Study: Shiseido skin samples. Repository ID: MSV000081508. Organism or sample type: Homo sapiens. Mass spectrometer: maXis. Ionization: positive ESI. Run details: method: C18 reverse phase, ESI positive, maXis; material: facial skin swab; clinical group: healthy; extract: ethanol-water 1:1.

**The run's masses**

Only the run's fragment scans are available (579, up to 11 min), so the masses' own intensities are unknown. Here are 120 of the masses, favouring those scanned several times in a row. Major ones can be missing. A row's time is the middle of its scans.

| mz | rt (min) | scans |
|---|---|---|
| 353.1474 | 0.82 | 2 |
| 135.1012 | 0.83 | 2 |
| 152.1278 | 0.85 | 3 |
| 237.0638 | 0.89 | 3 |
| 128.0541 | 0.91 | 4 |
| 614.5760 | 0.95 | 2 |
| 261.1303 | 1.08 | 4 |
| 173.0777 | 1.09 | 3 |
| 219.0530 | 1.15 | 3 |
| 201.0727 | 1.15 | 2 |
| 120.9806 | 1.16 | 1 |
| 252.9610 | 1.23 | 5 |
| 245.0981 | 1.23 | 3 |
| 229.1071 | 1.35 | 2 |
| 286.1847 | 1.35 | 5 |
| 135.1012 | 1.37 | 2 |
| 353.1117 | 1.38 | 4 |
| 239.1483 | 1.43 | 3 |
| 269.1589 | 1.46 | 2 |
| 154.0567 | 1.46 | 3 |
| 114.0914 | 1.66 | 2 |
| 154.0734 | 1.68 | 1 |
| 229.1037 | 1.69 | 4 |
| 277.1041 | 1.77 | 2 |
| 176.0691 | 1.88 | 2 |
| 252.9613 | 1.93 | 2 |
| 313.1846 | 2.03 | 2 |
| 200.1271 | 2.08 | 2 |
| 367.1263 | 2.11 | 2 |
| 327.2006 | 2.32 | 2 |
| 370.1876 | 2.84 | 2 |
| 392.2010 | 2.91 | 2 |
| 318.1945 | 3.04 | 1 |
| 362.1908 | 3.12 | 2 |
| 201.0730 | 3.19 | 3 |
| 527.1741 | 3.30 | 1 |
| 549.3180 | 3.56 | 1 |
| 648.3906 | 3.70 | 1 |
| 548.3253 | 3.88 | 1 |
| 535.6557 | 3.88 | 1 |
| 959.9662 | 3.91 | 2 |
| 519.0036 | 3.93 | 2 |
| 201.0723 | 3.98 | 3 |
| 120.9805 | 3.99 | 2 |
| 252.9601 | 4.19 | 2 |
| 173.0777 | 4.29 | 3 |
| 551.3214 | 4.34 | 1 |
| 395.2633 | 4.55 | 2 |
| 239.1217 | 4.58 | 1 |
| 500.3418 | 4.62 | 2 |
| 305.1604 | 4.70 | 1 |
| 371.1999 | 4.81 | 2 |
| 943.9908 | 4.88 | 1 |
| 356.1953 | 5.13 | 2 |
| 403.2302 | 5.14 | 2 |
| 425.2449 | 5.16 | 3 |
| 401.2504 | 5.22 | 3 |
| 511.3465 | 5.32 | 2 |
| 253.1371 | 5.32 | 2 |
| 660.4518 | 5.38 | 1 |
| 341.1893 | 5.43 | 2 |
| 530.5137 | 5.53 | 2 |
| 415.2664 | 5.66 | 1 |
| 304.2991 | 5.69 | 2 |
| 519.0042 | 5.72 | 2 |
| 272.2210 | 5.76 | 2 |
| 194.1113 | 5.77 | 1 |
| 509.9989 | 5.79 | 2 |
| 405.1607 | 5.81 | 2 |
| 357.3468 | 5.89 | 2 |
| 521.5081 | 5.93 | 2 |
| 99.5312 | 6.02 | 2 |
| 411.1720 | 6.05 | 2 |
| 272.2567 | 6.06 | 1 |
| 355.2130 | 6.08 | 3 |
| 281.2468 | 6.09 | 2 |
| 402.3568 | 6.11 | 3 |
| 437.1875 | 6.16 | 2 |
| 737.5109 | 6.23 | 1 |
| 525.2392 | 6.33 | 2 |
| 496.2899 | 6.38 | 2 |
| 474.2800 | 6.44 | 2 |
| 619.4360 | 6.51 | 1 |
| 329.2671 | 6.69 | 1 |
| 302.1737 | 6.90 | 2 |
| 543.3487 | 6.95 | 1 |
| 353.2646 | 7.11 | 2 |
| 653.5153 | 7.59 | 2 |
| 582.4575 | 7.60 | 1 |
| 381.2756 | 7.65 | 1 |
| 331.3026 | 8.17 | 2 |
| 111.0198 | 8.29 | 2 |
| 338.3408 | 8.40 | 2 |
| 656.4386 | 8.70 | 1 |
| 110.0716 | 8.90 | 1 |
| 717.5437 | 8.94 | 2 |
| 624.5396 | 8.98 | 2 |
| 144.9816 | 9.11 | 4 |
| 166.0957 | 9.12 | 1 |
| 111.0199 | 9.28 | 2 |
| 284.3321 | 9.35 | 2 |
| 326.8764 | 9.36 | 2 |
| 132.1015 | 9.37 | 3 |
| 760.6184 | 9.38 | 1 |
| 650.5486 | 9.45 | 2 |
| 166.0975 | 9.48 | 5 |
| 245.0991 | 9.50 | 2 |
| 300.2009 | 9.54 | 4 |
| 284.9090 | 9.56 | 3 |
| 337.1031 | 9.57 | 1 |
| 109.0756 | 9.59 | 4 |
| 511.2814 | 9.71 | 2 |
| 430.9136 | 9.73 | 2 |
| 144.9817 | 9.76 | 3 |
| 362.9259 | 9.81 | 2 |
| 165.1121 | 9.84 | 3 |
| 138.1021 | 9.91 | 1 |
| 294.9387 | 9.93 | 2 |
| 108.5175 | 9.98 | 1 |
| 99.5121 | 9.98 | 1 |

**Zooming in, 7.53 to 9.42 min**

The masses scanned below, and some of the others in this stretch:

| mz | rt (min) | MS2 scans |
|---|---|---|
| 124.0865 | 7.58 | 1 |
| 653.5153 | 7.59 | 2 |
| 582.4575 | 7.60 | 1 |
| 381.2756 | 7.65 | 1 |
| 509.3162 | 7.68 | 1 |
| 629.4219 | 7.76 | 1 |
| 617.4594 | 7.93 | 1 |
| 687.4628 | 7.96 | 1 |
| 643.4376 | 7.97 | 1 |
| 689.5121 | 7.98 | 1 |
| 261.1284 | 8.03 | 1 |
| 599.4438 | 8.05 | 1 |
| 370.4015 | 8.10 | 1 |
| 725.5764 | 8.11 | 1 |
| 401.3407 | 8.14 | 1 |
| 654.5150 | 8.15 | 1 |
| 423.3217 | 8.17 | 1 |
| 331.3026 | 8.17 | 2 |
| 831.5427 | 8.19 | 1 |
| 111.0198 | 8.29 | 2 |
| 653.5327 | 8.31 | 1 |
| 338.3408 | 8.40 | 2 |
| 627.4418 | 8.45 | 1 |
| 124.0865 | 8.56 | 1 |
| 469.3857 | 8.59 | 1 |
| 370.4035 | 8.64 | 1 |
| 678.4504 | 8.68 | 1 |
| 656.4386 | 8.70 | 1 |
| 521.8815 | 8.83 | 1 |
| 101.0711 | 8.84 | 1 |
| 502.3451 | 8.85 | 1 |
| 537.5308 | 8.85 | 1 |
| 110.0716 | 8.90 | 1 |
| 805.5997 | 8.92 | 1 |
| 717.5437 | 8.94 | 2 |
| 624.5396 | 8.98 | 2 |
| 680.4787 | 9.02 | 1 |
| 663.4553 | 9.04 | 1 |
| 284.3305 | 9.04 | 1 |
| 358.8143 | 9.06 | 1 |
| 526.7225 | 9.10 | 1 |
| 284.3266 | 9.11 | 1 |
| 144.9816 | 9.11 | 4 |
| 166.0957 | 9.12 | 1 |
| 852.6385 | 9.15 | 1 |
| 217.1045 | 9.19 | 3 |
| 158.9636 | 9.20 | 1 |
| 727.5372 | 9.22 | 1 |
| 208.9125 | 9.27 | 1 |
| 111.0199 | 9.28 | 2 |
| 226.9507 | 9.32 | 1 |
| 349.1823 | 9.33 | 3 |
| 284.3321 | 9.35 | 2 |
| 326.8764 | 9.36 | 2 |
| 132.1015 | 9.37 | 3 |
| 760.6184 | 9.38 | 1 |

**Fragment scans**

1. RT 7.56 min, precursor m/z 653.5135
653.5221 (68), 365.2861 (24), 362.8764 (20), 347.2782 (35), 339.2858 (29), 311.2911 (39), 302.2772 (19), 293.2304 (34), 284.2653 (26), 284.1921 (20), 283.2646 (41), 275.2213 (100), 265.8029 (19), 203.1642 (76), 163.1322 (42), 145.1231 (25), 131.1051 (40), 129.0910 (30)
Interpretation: Tentative formulas, best first: C35H74O8P+ 0.15. Small ions: 163.1322 C8H19O3+.

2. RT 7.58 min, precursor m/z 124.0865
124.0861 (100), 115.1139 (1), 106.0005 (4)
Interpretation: Ion formula probably C6H10N3+. This scan alone may not settle the call.

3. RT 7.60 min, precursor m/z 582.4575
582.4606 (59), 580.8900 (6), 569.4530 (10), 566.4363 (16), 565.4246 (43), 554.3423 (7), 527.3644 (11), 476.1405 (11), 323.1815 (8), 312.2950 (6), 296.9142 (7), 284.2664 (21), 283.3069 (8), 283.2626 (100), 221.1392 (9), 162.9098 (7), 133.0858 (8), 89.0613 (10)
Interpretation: Tentatively CCCCCCCCCCCCCCCC(=O)OCCOCCOCCOCCOCCOCCOCCO or a related isomer (C30H60O9, [M+NH4]+). This scan alone may not settle the call.
Peak formulas, by exact mass: 89.0613 = C4H9O2+ | 133.0858 = C6H13O3+ | 221.1392 = C10H21O5+ | 283.2626 = C18H35O2+ | 582.4606 = C30H64NO9+ (precursor)

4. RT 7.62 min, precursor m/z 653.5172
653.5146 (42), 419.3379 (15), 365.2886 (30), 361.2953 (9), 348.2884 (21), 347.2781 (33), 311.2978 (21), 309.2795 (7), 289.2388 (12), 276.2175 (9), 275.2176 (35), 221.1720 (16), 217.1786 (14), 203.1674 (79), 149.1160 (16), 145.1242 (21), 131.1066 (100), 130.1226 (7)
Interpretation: Ion formula probably C35H73O10+.
Peak formulas, by exact mass: 131.1066 = C7H15O2+ | 145.1242 = C8H17O2+ | 149.1160 = C7H17O3+ | 217.1786 = C12H25O3+ | 289.2388 = C16H33O4+ | 309.2795 = C20H37O2+ | 311.2978 = C20H39O2+ | 347.2781 = C19H39O5+ | 361.2953 = C20H41O5+ | 365.2886 = C19H41O6+ | 419.3379 = C23H47O6+ | 653.5146 = C35H73O10+ (precursor)

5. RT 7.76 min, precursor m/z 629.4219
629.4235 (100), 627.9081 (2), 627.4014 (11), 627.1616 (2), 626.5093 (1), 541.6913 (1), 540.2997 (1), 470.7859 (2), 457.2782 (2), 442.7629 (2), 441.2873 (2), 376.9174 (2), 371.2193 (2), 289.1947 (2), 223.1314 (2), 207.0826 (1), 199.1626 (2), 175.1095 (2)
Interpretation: Ion formula probably C32H62NaO10+. This ion alone may not settle the call.

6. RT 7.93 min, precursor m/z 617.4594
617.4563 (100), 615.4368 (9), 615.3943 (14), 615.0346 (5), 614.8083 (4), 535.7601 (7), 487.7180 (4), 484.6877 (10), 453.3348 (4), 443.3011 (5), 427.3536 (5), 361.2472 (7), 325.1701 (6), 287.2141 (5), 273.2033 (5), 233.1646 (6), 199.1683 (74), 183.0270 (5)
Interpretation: Tentatively CCCCCCCCCCCCCCCCOCCOCCOCCOCCOCCOCCOCCOCCO or a related isomer (C32H66O9, [M+Na]+). This ion alone may not settle the call.
Peak formulas, by exact mass: 199.1683 = C12H23O2+ | 273.2033 = C15H29O4+ | 443.3011 = C22H44NaO7+ (C10H22O2 lost) | 617.4563 = C32H66NaO9+ (precursor)

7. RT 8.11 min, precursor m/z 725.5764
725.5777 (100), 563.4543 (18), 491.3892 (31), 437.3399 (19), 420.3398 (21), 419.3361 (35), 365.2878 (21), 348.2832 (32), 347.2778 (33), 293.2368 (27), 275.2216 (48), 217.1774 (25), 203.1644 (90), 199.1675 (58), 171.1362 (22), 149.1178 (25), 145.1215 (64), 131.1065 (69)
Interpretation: No confident match or formula.

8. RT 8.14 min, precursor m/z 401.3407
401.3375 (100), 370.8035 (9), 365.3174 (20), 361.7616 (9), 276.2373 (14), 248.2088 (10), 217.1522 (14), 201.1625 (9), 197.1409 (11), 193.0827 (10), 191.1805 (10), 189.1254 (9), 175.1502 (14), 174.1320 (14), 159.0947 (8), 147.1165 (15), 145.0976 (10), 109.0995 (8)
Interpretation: Ion formula probably C27H45O2+.

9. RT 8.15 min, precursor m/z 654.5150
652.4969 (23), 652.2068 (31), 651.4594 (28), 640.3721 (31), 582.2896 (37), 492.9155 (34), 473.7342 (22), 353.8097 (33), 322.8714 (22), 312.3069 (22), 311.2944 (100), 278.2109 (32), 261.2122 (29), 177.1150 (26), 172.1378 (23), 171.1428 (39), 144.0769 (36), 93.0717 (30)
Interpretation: Ion formula probably C34H72NO10+.

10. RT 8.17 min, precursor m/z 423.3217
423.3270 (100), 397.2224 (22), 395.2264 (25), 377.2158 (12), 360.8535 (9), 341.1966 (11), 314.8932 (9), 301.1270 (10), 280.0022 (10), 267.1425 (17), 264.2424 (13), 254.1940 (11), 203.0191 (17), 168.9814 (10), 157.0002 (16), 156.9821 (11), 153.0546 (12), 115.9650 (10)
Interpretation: Ion formula probably C27H44NaO2+. This ion alone may not settle the call. Some main peaks are unassigned, so the spectrum may be mixed.

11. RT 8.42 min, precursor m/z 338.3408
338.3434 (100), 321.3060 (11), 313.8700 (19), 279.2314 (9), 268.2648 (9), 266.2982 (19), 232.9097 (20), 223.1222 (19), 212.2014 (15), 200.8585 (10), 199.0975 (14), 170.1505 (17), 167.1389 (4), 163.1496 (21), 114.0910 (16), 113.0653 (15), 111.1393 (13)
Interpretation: Composition C22H44NO+; not identified further. This scan alone may not settle the call.

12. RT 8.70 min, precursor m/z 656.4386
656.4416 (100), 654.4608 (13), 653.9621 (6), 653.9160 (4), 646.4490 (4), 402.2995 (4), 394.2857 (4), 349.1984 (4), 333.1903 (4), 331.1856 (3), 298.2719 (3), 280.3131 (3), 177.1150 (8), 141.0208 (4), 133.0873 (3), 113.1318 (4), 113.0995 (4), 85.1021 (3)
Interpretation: Small ions: 113.1318 C8H17+, 85.1021 C6H13+.

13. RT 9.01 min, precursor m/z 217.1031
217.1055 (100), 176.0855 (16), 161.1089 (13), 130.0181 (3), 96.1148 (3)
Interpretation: Reads as inorganic or metal-containing ion. This scan alone may not settle the call.

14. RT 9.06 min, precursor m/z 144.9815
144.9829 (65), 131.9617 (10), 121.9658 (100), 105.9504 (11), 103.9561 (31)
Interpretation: Reads as inorganic or metal-containing ion.

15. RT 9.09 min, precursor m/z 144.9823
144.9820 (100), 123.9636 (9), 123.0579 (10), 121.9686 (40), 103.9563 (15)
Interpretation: Ion formula probably C5H2N2NaS+. This scan alone may not settle the call.

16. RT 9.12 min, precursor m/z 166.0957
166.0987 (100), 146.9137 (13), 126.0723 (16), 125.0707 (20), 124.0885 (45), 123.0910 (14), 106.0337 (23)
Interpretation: Ion formula probably C8H12N3O+. This scan alone may not settle the call.

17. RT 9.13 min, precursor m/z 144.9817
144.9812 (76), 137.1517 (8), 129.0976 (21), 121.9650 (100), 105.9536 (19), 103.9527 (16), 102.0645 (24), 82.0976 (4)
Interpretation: Ion formula probably C2H7ClO3P+. Some main peaks are unassigned, so the spectrum may be mixed.

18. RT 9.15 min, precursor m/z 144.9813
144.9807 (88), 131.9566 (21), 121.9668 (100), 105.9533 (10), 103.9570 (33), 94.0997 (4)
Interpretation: Reads as inorganic or metal-containing ion.

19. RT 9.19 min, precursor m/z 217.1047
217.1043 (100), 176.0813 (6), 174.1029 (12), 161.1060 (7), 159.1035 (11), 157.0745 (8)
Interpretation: Reads as inorganic or metal-containing ion. This scan alone may not settle the call.

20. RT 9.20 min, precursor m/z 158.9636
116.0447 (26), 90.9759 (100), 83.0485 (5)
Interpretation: Reads as salt cluster ion. This scan alone may not settle the call.

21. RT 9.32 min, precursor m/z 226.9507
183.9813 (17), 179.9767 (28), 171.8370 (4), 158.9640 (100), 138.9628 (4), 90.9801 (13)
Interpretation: Reads as salt cluster ion. This scan alone may not settle the call.

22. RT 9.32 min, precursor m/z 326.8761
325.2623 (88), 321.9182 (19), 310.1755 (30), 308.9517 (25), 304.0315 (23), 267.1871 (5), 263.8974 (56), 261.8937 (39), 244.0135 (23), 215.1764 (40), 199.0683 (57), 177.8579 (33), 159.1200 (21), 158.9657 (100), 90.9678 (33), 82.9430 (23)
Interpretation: Reads as inorganic or metal-containing ion. This scan alone may not settle the call.

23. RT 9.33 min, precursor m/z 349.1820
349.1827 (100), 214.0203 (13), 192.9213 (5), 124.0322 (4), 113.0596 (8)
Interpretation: Ion formula probably C18H23F2N4O+. This scan alone may not settle the call.

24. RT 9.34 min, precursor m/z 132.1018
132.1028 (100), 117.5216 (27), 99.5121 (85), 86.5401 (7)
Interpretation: Ion formula probably C6H14NO2+. This scan alone may not settle the call.

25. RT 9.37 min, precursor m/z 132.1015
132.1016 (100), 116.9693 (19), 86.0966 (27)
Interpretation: Ion C6H14NO2+, likely [M+H]+ of C6H13NO2; structure open. Likely class: Carboxylic acids and derivatives. This scan alone may not settle the call.
Peak formulas, by exact mass: 86.0966 = C5H12N+ (CH2O2 lost) | 132.1016 = C6H14NO2+ (precursor)
Structure candidates for C6H13NO2 [M+H]+, most likely first: 25% Isoleucine, CCC(C)C(N)C(=O)O | 5% Leucine, CC(C)CC(N)C(=O)O | 70% none of these

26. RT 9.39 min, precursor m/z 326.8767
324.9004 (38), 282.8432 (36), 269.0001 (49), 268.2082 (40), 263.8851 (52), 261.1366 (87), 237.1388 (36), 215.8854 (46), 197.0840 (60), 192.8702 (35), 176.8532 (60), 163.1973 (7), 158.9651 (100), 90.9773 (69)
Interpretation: Reads as inorganic or metal-containing ion. This scan alone may not settle the call.

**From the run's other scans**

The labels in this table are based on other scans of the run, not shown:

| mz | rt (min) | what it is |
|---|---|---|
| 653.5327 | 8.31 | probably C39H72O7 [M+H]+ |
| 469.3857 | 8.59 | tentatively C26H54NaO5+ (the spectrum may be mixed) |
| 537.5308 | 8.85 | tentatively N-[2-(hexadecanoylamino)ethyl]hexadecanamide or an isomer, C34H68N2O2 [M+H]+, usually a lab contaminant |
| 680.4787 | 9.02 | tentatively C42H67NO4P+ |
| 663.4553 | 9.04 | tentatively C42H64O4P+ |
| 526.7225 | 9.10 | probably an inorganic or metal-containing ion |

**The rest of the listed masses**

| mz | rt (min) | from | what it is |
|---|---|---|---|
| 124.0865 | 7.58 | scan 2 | tentatively C6H10N3+ |
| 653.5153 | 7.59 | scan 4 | tentatively C35H73O10+ |
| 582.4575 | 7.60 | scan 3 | tentatively CCCCCCCCCCCCCCCC(=O)OCCOCCOCCOCCOCCOCCOCCO or an isomer, C30H60O9 [M+NH4]+, usually a lab contaminant |
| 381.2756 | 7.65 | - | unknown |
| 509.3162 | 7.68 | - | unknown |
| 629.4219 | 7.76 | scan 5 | tentatively C32H62NaO10+ |
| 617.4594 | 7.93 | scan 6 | tentatively CCCCCCCCCCCCCCCCOCCOCCOCCOCCOCCOCCOCCOCCO or an isomer, C32H66O9 [M+Na]+, usually a lab contaminant |
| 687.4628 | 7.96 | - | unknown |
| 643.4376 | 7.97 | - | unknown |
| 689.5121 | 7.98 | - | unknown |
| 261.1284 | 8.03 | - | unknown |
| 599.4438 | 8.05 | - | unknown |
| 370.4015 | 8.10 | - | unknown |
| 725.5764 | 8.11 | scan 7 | unknown |
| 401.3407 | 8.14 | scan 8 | tentatively C27H45O2+ |
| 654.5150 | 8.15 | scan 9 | tentatively C34H72NO10+ |
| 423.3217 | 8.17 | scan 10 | tentatively C27H44NaO2+ (the spectrum may be mixed) |
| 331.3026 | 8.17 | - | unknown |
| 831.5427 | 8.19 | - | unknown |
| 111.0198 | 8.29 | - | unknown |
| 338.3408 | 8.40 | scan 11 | probably C22H44NO+ |
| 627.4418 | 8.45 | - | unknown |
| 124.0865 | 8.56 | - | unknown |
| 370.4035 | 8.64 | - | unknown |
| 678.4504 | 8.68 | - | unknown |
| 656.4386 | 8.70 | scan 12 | unknown |
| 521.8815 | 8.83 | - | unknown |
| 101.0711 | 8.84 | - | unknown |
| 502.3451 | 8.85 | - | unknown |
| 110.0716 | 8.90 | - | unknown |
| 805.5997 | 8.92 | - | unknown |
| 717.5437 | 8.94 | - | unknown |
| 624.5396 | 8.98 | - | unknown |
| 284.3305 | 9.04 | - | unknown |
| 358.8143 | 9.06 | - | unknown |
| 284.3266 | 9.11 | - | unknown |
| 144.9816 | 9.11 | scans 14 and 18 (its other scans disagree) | probably an inorganic or metal-containing ion |
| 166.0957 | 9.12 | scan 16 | tentatively C8H12N3O+ |
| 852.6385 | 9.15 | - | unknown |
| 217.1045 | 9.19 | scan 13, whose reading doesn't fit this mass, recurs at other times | unknown (perhaps background, or a peak's tail) |
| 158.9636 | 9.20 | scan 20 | probably a salt cluster ion |
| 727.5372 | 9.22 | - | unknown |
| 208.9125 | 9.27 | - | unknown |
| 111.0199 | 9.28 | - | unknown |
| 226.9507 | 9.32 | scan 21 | probably a salt cluster ion |
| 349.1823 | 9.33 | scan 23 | tentatively C18H23F2N4O+ |
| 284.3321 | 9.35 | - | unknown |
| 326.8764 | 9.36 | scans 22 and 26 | probably an inorganic or metal-containing ion |
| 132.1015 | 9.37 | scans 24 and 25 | probably C6H13NO2 [M+H]+ |
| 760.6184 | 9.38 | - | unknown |